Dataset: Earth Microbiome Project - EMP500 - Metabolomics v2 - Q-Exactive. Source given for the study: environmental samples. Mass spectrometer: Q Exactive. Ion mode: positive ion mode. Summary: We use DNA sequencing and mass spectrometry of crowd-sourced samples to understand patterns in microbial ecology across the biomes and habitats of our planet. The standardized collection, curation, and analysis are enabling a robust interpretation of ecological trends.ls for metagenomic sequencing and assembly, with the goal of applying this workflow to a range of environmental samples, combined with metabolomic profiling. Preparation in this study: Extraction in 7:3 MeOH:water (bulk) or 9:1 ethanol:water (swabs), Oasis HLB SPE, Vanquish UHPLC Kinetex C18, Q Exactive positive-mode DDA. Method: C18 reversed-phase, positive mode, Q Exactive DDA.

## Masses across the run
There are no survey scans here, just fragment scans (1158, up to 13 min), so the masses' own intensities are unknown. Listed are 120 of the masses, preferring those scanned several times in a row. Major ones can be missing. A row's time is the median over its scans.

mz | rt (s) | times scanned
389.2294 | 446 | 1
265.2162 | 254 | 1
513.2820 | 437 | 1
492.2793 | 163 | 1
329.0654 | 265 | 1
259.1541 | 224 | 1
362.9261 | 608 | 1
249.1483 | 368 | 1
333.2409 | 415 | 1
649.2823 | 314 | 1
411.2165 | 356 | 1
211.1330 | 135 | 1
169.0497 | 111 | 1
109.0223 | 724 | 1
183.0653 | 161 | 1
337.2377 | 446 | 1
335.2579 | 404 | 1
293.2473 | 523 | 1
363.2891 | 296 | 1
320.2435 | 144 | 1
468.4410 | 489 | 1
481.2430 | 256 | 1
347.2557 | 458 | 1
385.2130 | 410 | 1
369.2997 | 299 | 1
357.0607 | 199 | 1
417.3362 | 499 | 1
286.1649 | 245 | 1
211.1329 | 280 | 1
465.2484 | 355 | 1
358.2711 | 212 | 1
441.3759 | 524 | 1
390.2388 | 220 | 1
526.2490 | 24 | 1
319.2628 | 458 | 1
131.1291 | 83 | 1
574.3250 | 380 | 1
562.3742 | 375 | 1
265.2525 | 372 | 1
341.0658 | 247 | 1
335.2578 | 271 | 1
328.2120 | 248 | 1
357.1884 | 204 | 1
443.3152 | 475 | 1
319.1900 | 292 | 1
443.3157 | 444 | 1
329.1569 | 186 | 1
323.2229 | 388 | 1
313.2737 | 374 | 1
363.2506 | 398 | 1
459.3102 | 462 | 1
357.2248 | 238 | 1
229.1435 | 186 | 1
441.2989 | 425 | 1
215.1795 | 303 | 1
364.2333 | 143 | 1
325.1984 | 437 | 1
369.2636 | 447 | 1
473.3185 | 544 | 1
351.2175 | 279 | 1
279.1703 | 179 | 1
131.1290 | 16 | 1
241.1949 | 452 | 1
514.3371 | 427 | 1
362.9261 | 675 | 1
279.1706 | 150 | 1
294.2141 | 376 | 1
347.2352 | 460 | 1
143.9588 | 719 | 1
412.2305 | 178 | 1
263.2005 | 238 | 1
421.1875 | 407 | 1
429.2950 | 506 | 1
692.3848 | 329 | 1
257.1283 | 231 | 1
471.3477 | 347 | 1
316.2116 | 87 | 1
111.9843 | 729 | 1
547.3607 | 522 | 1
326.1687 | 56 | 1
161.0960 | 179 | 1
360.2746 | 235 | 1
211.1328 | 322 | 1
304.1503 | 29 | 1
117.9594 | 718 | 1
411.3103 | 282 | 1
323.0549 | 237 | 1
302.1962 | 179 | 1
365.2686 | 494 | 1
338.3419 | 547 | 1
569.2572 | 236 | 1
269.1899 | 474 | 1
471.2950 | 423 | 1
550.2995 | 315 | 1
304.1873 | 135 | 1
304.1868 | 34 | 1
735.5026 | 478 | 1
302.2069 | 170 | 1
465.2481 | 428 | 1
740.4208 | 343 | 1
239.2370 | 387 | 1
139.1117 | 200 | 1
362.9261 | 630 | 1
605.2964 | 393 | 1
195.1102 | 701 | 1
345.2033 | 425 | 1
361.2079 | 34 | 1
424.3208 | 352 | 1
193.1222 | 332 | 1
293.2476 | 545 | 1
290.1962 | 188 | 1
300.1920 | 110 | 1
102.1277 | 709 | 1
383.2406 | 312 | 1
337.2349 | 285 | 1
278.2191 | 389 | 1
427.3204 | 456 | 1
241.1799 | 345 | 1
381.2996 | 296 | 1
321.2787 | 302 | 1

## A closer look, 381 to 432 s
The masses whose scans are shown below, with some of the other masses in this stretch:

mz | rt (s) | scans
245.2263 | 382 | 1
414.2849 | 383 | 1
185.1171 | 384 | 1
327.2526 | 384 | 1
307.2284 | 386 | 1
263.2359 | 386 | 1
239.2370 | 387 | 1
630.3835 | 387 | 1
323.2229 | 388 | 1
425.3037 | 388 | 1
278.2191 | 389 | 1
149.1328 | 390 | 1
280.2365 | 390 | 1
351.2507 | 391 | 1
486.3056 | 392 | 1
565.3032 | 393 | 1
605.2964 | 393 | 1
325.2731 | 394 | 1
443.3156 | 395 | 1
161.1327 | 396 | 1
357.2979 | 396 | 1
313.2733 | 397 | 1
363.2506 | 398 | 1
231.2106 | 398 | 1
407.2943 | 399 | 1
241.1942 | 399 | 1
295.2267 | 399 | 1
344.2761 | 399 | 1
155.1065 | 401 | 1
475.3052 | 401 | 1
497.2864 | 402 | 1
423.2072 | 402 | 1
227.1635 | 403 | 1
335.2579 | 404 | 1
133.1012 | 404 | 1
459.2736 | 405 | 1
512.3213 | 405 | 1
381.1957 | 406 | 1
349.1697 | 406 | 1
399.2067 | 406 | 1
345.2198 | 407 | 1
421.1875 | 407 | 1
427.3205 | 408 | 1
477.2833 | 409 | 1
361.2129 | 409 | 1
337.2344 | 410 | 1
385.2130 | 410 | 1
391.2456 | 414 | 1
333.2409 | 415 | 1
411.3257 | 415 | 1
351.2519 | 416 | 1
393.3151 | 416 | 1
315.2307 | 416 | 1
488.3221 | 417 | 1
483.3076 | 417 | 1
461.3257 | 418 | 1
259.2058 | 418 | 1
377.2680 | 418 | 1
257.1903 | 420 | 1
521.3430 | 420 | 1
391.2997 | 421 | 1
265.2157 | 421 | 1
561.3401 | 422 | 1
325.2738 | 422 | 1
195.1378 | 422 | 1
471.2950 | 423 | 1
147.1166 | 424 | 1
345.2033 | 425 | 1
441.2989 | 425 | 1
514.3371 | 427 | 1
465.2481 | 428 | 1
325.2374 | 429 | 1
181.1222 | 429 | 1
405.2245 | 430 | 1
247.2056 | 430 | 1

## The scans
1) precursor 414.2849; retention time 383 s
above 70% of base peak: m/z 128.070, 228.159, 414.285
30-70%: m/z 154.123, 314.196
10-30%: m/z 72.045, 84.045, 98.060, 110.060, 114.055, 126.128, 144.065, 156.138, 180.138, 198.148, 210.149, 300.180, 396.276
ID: The ion is C22H40NO6+. Estimated probability 0.99.
Annotated peaks:
- 72.045 C3H6NO+
- 84.045 C4H6NO+
- 98.060 C5H8NO+
- 110.060 C6H8NO+
- 114.055 C5H8NO2+
- 126.128 C8H16N+
- 128.070 C6H10NO2+
- 144.065 C6H10NO3+
- 154.123 C9H16NO+
- 156.138 C9H18NO+
- 180.138 C11H18NO+
- 198.148 C11H20NO2+
- 210.149 C12H20NO2+
- 228.159 C12H22NO3+
- 300.180 C15H26NO5+
- 314.196 C16H28NO5+
- 414.285 precursor

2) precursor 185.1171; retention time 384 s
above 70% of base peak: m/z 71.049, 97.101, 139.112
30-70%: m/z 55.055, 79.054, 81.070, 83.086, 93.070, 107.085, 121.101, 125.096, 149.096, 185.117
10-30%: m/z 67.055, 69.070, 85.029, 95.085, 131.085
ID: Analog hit: FA 13:1;O2 | [M+H-H2O]+ | delta -42.0470 | -C3H6. That gives C10H17O3+. The formula is firmer than the structure.
Annotated peaks:
- 55.055 C4H7+
- 67.055 C5H7+
- 69.070 C5H9+
- 71.049 C4H7O+
- 79.054 C6H7+
- 81.070 C6H9+
- 83.086 C6H11+
- 93.070 C7H9+ loss of C3H8O3
- 95.085 C7H11+ loss of C3H6O3
- 97.101 C7H13+ loss of C3H4O3
- 107.085 C8H11+ loss of C2H6O3
- 125.096 C8H13O+ loss of C2H4O2
- 139.112 C9H15O+ loss of CH2O2
- 185.117 precursor

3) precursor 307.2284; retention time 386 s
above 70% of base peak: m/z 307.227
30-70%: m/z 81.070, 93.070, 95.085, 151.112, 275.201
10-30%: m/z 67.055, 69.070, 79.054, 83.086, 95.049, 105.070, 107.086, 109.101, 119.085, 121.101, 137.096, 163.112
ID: By mass alone: 163.112 C11H15O+, 151.112 C10H15O+, 137.096 C9H13O+, 119.085 C9H11+, 109.101 C8H13+, 107.086 C8H11+, 105.070 C8H9+, 95.085 C7H11+, 95.049 C6H7O+, 93.070 C7H9+, 83.086 C6H11+, 81.070 C6H9+, 79.054 C6H7+, 69.070 C5H9+, 67.055 C5H7+. Formula: undetermined. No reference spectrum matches.

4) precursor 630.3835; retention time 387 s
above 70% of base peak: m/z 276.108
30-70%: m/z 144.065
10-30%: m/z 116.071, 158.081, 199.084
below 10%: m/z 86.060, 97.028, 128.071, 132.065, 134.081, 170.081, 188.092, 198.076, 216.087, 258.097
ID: By mass alone: 158.081 C7H12NO3+, 144.065 C6H10NO3+, 116.071 C5H10NO2+. Formula: undetermined. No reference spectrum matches.

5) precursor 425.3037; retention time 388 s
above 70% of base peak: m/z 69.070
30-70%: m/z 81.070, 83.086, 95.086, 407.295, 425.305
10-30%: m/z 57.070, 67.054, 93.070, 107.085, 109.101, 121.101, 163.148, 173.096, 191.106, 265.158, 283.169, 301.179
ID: Level 3: related to the [M+H]+ ion of Ergosterol peroxide, CC(C)C(C)C=CC(C)C1CCC2C1(C)CCC1C23C=CC2(CC(O)CCC12C)OO3, with -H4 (-4.0313 Da). So [M+H]+ of C28H40O3. Most simply four fewer hydrogens (two more double bonds or rings), position undetermined. The link is tentative.
Annotated peaks:
- 57.070 C4H9+
- 67.054 C5H7+
- 69.070 C5H9+
- 81.070 C6H9+
- 83.086 C6H11+
- 93.070 C7H9+
- 95.086 C7H11+
- 107.085 C8H11+
- 109.101 C8H13+
- 163.148 C12H19+
- 173.096 C12H13O+
- 191.106 C12H15O2+
- 265.158 C19H21O+
- 407.295 C28H39O2+ loss of H2O
- 425.305 precursor

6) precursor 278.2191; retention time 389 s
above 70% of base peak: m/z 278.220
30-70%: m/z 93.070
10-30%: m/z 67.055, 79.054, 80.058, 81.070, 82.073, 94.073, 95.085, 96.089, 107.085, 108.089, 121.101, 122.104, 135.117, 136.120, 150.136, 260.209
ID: The ion is C18H29O2+. The selected precursor is its M+1 isotope peak. Estimated probability 0.98.

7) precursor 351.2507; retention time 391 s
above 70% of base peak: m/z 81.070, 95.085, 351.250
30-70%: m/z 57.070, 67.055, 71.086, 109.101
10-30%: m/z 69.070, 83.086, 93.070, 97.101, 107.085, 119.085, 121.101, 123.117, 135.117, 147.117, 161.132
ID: The ion is C19H36NaO4+. This ion alone may not settle the call. Estimated probability 0.94.
Annotated peaks:
- 57.070 C4H9+
- 67.055 C5H7+
- 69.070 C5H9+
- 71.086 C5H11+
- 81.070 C6H9+
- 83.086 C6H11+
- 93.070 C7H9+
- 95.085 C7H11+
- 97.101 C7H13+
- 107.085 C8H11+
- 109.101 C8H13+
- 119.085 C9H11+
- 123.117 C9H15+
- 161.132 C12H17+
- 351.250 precursor

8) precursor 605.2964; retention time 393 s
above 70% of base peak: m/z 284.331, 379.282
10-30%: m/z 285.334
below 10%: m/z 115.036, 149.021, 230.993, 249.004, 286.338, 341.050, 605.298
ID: Likely formula C27H50O11S ([M+Na]+, ion C27H50NaO11S+). Estimated probability 0.88. Likely class: Glycerolipids.
Annotated peaks:
- 115.036 C3H8NaO3+
- 379.282 C21H40NaO4+
- 605.298 precursor

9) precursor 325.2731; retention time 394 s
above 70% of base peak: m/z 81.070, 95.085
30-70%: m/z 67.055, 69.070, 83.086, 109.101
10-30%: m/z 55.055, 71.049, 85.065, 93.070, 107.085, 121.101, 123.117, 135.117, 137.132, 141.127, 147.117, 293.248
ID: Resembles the [M+H]+ spectrum of FA 18:2;O (m/z 297.2424); the precursor differs by +C2H4. Formula C20H36O3, [M+H]+. Reads as C2H4 more (chain two carbons longer, or two methyls). Treat the relationship as a lead only.
Annotated peaks:
- 55.055 C4H7+
- 67.055 C5H7+
- 69.070 C5H9+
- 71.049 C4H7O+
- 81.070 C6H9+
- 83.086 C6H11+
- 85.065 C5H9O+
- 93.070 C7H9+
- 95.085 C7H11+
- 107.085 C8H11+
- 109.101 C8H13+
- 123.117 C9H15+
- 137.132 C10H17+

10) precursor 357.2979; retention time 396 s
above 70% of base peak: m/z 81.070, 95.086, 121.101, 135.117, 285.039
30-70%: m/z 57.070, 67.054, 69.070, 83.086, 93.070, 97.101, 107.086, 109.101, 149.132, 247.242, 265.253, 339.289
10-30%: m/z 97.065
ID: By mass alone: 149.132 C11H17+, 109.101 C8H13+, 107.086 C8H11+, 97.101 C7H13+, 97.065 C6H9O+, 95.086 C7H11+, 93.070 C7H9+, 83.086 C6H11+, 81.070 C6H9+, 69.070 C5H9+, 67.054 C5H7+, 57.070 C4H9+. Formula: undetermined. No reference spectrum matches.

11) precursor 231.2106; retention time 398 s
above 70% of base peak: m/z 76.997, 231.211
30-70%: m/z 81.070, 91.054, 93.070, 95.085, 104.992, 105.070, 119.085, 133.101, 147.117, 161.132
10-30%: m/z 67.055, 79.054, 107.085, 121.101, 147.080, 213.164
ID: The ion is C17H27+. Estimated probability 1.00.
Annotated peaks:
- 67.055 C5H7+
- 79.054 C6H7+
- 81.070 C6H9+
- 91.054 C7H7+
- 93.070 C7H9+
- 95.085 C7H11+
- 105.070 C8H9+
- 107.085 C8H11+
- 119.085 C9H11+
- 161.132 C12H17+ loss of C5H10
- 231.211 precursor

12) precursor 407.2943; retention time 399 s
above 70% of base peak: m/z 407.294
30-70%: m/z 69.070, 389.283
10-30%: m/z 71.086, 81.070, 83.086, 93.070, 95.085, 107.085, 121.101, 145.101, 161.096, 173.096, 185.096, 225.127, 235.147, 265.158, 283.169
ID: Tentative composition C28H39O2+. Estimated probability 0.74.
Annotated peaks:
- 69.070 C5H9+
- 71.086 C5H11+
- 81.070 C6H9+
- 83.086 C6H11+
- 93.070 C7H9+
- 95.085 C7H11+
- 107.085 C8H11+
- 161.096 C11H13O+
- 173.096 C12H13O+
- 185.096 C13H13O+
- 225.127 C16H17O+
- 235.147 C18H19+
- 265.158 C19H21O+
- 283.169 C19H23O2+
- 389.283 C28H37O+ loss of H2O
- 407.294 precursor

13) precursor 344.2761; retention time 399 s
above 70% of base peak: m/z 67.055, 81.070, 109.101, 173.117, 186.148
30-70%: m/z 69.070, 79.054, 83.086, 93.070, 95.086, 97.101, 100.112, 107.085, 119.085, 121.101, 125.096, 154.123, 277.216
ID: By mass alone: 125.096 C8H13O+, 119.085 C9H11+, 109.101 C8H13+, 107.085 C8H11+, 100.112 C6H14N+, 97.101 C7H13+, 95.086 C7H11+, 93.070 C7H9+, 83.086 C6H11+, 81.070 C6H9+, 79.054 C6H7+, 69.070 C5H9+, 67.055 C5H7+. Formula: undetermined. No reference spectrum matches.

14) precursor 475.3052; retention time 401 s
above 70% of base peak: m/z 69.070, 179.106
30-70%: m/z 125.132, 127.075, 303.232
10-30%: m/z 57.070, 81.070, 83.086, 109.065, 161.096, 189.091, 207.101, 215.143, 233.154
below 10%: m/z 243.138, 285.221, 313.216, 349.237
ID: The ion is C28H43O6+. Estimated probability 0.94.
Annotated peaks:
- 57.070 C4H9+
- 69.070 C5H9+
- 81.070 C6H9+
- 83.086 C6H11+
- 109.065 C7H9O+
- 125.132 C9H17+
- 127.075 C7H11O2+
- 161.096 C11H13O+
- 179.106 C11H15O2+
- 189.091 C12H13O2+
- 207.101 C12H15O3+
- 215.143 C15H19O+
- 233.154 C15H21O2+
- 243.138 C16H19O2+
- 285.221 C20H29O+
- 303.232 C20H31O2+
- 313.216 C21H29O2+
- 349.237 C21H33O4+

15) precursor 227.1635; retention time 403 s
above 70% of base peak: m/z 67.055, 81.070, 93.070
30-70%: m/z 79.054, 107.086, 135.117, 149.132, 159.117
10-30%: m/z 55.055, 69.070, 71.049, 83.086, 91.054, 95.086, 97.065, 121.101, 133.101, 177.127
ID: Likely formula C13H22O3 ([M+H]+, ion C13H23O3+). Estimated probability 0.78. Likely class: Fatty Acyls.
Annotated peaks:
- 55.055 C4H7+
- 67.055 C5H7+
- 69.070 C5H9+
- 71.049 C4H7O+
- 79.054 C6H7+
- 81.070 C6H9+
- 83.086 C6H11+
- 91.054 C7H7+
- 93.070 C7H9+
- 95.086 C7H11+
- 97.065 C6H9O+
- 107.086 C8H11+
- 149.132 C11H17+ loss of C2H6O3
- 159.117 C12H15+
- 177.127 C12H17O+

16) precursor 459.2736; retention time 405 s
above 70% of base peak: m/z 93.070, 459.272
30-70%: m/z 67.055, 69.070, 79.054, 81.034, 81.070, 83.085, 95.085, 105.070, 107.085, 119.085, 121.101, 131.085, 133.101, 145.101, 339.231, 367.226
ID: The ion is C27H39O6+. Estimated probability 0.97.
Annotated peaks:
- 67.055 C5H7+
- 69.070 C5H9+
- 79.054 C6H7+
- 81.034 C5H5O+
- 81.070 C6H9+
- 83.085 C6H11+
- 93.070 C7H9+
- 95.085 C7H11+
- 105.070 C8H9+
- 107.085 C8H11+
- 119.085 C9H11+
- 339.231 C23H31O2+
- 367.226 C24H31O3+ loss of C3H8O3
- 459.272 precursor

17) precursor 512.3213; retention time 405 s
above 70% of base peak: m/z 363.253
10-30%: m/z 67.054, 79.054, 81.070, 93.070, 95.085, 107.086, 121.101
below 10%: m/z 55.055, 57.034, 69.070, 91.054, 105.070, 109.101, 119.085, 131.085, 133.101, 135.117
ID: The ion is C27H46NO8+. Estimated probability 0.90.
Annotated peaks:
- 55.055 C4H7+
- 57.034 C3H5O+
- 67.054 C5H7+
- 69.070 C5H9+
- 79.054 C6H7+
- 81.070 C6H9+
- 91.054 C7H7+
- 93.070 C7H9+
- 95.085 C7H11+
- 105.070 C8H9+
- 107.086 C8H11+
- 109.101 C8H13+
- 119.085 C9H11+
- 363.253 C22H35O4+

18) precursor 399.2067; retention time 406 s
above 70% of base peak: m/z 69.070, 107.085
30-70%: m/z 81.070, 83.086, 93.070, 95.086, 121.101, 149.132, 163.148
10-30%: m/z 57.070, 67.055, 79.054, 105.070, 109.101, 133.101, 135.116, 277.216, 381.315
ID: By mass alone: 163.148 C12H19+, 149.132 C11H17+, 109.101 C8H13+, 107.085 C8H11+, 105.070 C8H9+, 95.086 C7H11+, 93.070 C7H9+, 83.086 C6H11+, 81.070 C6H9+, 79.054 C6H7+, 69.070 C5H9+, 67.055 C5H7+, 57.070 C4H9+. Tentative formulas, best first: C22H33NaO3P+, score 0.15. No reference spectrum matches.

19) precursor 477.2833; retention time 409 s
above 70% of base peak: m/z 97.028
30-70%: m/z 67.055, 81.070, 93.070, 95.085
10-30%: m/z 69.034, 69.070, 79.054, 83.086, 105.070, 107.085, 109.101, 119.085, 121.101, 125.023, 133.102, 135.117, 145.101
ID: Tentative composition C27H41O7+. Estimated probability 0.53.
Annotated peaks:
- 67.055 C5H7+
- 69.034 C4H5O+
- 69.070 C5H9+
- 79.054 C6H7+
- 81.070 C6H9+
- 83.086 C6H11+
- 93.070 C7H9+
- 95.085 C7H11+
- 97.028 C5H5O2+
- 105.070 C8H9+
- 107.085 C8H11+
- 109.101 C8H13+
- 119.085 C9H11+
- 125.023 C6H5O3+
Candidates, with the chance of each:
- Butyrolactol B, CC(C)CCC=CC=CCCC=CC=CCC(C)C(O)C(O)C(O)C(O)C(O)C1OC(=O)C(O)C1O as [M+H-2H2O]+: 11%
- CCC=CCC=CCC=CCCCCCCCC(=O)OC1=C(O)C(C2COC(C)(C)O2)OC1=O as [M+H]+: 7%
- none of these: 82%

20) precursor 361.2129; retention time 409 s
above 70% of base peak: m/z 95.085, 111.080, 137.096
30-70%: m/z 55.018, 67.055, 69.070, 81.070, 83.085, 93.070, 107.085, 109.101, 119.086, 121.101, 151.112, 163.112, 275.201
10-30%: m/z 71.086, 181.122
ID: By mass alone: 163.112 C11H15O+, 151.112 C10H15O+, 137.096 C9H13O+, 119.086 C9H11+, 111.080 C7H11O+, 109.101 C8H13+, 107.085 C8H11+, 95.085 C7H11+, 93.070 C7H9+, 83.085 C6H11+, 81.070 C6H9+, 71.086 C5H11+, 69.070 C5H9+, 67.055 C5H7+, 55.018 C3H3O+. Tentative formulas, best first: C20H29N2O4+, score 0.18. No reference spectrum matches.

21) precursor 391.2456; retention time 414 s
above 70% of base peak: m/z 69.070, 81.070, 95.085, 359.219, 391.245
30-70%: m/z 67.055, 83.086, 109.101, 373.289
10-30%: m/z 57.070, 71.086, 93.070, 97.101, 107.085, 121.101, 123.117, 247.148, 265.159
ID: Likely formula C21H36O5 ([M+Na]+, ion C21H36NaO5+). Estimated probability 0.92.
Annotated peaks:
- 57.070 C4H9+
- 67.055 C5H7+
- 69.070 C5H9+
- 71.086 C5H11+
- 81.070 C6H9+
- 83.086 C6H11+
- 93.070 C7H9+
- 95.085 C7H11+
- 97.101 C7H13+
- 107.085 C8H11+
- 109.101 C8H13+
- 123.117 C9H15+
- 359.219 C20H32NaO4+ loss of CH4O
- 391.245 precursor

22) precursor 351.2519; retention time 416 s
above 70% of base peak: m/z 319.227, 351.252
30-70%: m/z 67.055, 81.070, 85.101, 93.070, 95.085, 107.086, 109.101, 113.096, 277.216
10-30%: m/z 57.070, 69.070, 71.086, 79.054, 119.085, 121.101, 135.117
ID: Level 3: related to FA 18:3;O, with +C3H4O (+56.0262 Da). Likely C21H34O4, observed as [M+H]+. The formula is firmer than the structure.
Annotated peaks:
- 57.070 C4H9+
- 67.055 C5H7+
- 69.070 C5H9+
- 71.086 C5H11+
- 79.054 C6H7+
- 81.070 C6H9+
- 85.101 C6H13+
- 93.070 C7H9+
- 95.085 C7H11+
- 107.086 C8H11+
- 109.101 C8H13+
- 113.096 C7H13O+
- 119.085 C9H11+
- 277.216 C18H29O2+ loss of C3H6O2
- 351.252 precursor

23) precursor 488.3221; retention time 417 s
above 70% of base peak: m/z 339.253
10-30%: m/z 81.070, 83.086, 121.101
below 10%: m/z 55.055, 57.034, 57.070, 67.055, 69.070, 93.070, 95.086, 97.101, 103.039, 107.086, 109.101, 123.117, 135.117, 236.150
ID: Likely formula C25H42O8 ([M+NH4]+, ion C25H46NO8+). A better scan would help confirm this. Estimated probability 0.82.
Annotated peaks:
- 57.034 C3H5O+
- 57.070 C4H9+
- 67.055 C5H7+
- 69.070 C5H9+
- 81.070 C6H9+
- 83.086 C6H11+
- 93.070 C7H9+
- 95.086 C7H11+
- 97.101 C7H13+
- 103.039 C4H7O3+
- 107.086 C8H11+
- 109.101 C8H13+
- 236.150 C10H22NO5+
- 339.253 C20H35O4+

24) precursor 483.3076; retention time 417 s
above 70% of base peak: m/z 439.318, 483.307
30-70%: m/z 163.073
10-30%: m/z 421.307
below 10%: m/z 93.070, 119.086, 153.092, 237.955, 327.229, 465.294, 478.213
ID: Likely formula C28H44O5 ([M+Na]+, ion C28H44NaO5+). Estimated probability 0.92.
Annotated peaks:
- 163.073 C8H12NaO2+
- 421.307 C27H42NaO2+ loss of CH2O3
- 439.318 C27H44NaO3+ loss of CO2
- 483.307 precursor

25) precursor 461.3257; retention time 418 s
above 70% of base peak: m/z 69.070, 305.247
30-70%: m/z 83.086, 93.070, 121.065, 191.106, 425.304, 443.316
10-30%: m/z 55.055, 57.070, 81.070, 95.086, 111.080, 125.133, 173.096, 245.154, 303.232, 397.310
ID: Elutes with scan 24, and the two masses fit one molecule, C28H44O5, as [M+Na]+ there and [M+H]+ here. That would make the ion C28H45O5+.
Annotated peaks:
- 55.055 C4H7+
- 57.070 C4H9+
- 69.070 C5H9+
- 81.070 C6H9+
- 83.086 C6H11+
- 93.070 C7H9+
- 95.086 C7H11+
- 111.080 C7H11O+
- 121.065 C8H9O+
- 125.133 C9H17+
- 173.096 C12H13O+
- 191.106 C12H15O2+
- 245.154 C16H21O2+
- 303.232 C20H31O2+
- 305.247 C20H33O2+
- 397.310 C27H41O2+ loss of CH2O2 + H2O
- 425.304 C28H41O3+ loss of 2 H2O
- 443.316 C28H43O4+ loss of H2O

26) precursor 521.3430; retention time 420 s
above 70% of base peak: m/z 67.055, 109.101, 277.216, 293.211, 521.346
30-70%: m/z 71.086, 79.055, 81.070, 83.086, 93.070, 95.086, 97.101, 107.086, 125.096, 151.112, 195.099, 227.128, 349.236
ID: By mass alone: 151.112 C10H15O+, 125.096 C8H13O+, 109.101 C8H13+, 107.086 C8H11+, 97.101 C7H13+, 95.086 C7H11+, 93.070 C7H9+, 83.086 C6H11+, 81.070 C6H9+, 79.055 C6H7+, 71.086 C5H11+, 67.055 C5H7+. Formula: undetermined. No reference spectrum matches.

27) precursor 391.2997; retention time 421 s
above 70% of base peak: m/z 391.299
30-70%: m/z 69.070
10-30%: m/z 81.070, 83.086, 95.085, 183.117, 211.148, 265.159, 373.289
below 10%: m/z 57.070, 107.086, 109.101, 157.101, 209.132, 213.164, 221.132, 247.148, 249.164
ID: The ion is C28H39O+. Estimated probability 0.92.
Annotated peaks:
- 57.070 C4H9+
- 69.070 C5H9+
- 81.070 C6H9+
- 83.086 C6H11+
- 95.085 C7H11+
- 107.086 C8H11+
- 109.101 C8H13+
- 157.101 C12H13+
- 183.117 C14H15+
- 209.132 C16H17+
- 211.148 C16H19+
- 213.164 C16H21+
- 221.132 C17H17+
- 247.148 C19H19+
- 249.164 C19H21+
- 265.159 C19H21O+
- 373.289 C28H37+ loss of H2O
- 391.299 precursor

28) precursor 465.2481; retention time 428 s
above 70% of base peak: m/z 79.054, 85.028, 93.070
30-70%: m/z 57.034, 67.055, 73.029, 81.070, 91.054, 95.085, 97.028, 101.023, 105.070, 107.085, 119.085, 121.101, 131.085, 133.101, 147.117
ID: Likely formula C25H36O8 ([M+H]+, ion C25H37O8+). Estimated probability 0.74.
Annotated peaks:
- 57.034 C3H5O+
- 67.055 C5H7+
- 73.029 C3H5O2+
- 79.054 C6H7+
- 81.070 C6H9+
- 85.028 C4H5O2+
- 91.054 C7H7+
- 93.070 C7H9+
- 95.085 C7H11+
- 97.028 C5H5O2+
- 101.023 C4H5O3+
- 105.070 C8H9+
- 107.085 C8H11+
- 119.085 C9H11+

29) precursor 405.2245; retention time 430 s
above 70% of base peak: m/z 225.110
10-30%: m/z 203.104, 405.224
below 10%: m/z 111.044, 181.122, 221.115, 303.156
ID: Likely formula C21H34O6 ([M+Na]+, ion C21H34NaO6+). Estimated probability 0.98.
Annotated peaks:
- 203.104 C11H16NaO2+
- 225.110 C10H18NaO4+
- 303.156 C16H24NaO4+
- 405.224 precursor

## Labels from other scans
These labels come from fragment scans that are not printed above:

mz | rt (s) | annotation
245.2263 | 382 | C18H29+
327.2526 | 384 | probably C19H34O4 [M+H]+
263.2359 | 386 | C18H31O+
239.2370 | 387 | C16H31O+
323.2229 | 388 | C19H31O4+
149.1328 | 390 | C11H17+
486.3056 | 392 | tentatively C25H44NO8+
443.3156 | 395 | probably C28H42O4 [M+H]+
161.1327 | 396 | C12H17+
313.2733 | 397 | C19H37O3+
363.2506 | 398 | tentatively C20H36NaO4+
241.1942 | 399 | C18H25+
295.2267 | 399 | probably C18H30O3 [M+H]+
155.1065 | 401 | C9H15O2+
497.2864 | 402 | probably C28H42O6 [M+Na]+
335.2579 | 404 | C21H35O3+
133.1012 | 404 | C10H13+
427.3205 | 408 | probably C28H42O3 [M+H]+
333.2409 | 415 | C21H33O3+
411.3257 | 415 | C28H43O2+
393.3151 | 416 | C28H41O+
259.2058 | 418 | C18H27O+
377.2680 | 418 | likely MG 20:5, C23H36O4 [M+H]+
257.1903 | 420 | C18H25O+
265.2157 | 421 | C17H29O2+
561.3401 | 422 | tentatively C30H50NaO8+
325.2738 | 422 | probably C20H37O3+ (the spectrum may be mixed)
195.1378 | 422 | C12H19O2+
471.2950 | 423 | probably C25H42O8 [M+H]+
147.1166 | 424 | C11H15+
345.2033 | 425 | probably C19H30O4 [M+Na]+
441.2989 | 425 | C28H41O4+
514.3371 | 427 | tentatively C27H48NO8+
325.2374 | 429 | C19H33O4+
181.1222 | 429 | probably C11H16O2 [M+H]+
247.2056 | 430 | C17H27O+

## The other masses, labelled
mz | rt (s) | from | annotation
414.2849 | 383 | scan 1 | C22H40NO6+
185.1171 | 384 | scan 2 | C10H17O3+
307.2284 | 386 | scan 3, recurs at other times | no label (perhaps background, or a peak's tail)
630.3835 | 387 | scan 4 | no label
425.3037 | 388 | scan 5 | probably C28H40O3 [M+H]+
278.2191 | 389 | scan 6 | perhaps an isotope peak of C18H29O2+
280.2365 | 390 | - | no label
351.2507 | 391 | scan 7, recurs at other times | probably C19H36NaO4+ (perhaps background, or a peak's tail)
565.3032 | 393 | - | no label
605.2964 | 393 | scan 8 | probably C27H50O11S [M+Na]+
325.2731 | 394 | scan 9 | probably C20H36O3 [M+H]+
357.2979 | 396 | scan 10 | no label
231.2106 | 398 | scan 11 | C17H27+
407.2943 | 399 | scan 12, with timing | probably [M+H-2H2O]+ of the molecule that gives 443.3156 (C28H42O4)
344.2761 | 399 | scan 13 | no label
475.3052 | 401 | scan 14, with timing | probably [M+H]+ of the molecule that gives 497.2864 (C28H42O6)
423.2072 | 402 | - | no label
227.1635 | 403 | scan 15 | probably C13H22O3 [M+H]+
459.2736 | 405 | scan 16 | C27H39O6+
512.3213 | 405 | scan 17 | C27H46NO8+
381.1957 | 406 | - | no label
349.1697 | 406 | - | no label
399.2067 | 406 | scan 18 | no label
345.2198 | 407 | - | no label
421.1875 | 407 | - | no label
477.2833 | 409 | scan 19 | tentatively C27H41O7+
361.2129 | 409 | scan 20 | no label
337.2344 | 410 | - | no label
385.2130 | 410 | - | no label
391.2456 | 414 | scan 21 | probably C21H36O5 [M+Na]+
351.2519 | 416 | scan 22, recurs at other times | probably C21H34O4 [M+H]+ (perhaps background, or a peak's tail)
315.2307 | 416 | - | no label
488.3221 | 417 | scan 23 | probably C25H42O8 [M+NH4]+
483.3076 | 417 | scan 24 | probably C28H44O5 [M+Na]+
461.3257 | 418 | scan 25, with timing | probably [M+H]+ of the molecule that gives 483.3076 (C28H44O5)
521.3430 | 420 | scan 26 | no label
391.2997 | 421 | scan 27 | C28H39O+
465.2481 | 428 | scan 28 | probably C25H36O8 [M+H]+
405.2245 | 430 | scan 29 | probably C21H34O6 [M+Na]+

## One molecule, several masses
- At 395 s, 2 masses probably come from one molecule, C28H42O4: 443.3156 [M+H]+ and 407.2943 [M+H-2H2O]+.
- At 402 s, 2 masses probably come from one molecule, C28H42O6: 497.2864 [M+Na]+ and 475.3052 [M+H]+.
- At 417 s, 2 masses probably come from one molecule, C28H44O5: 483.3076 [M+Na]+ and 461.3257 [M+H]+.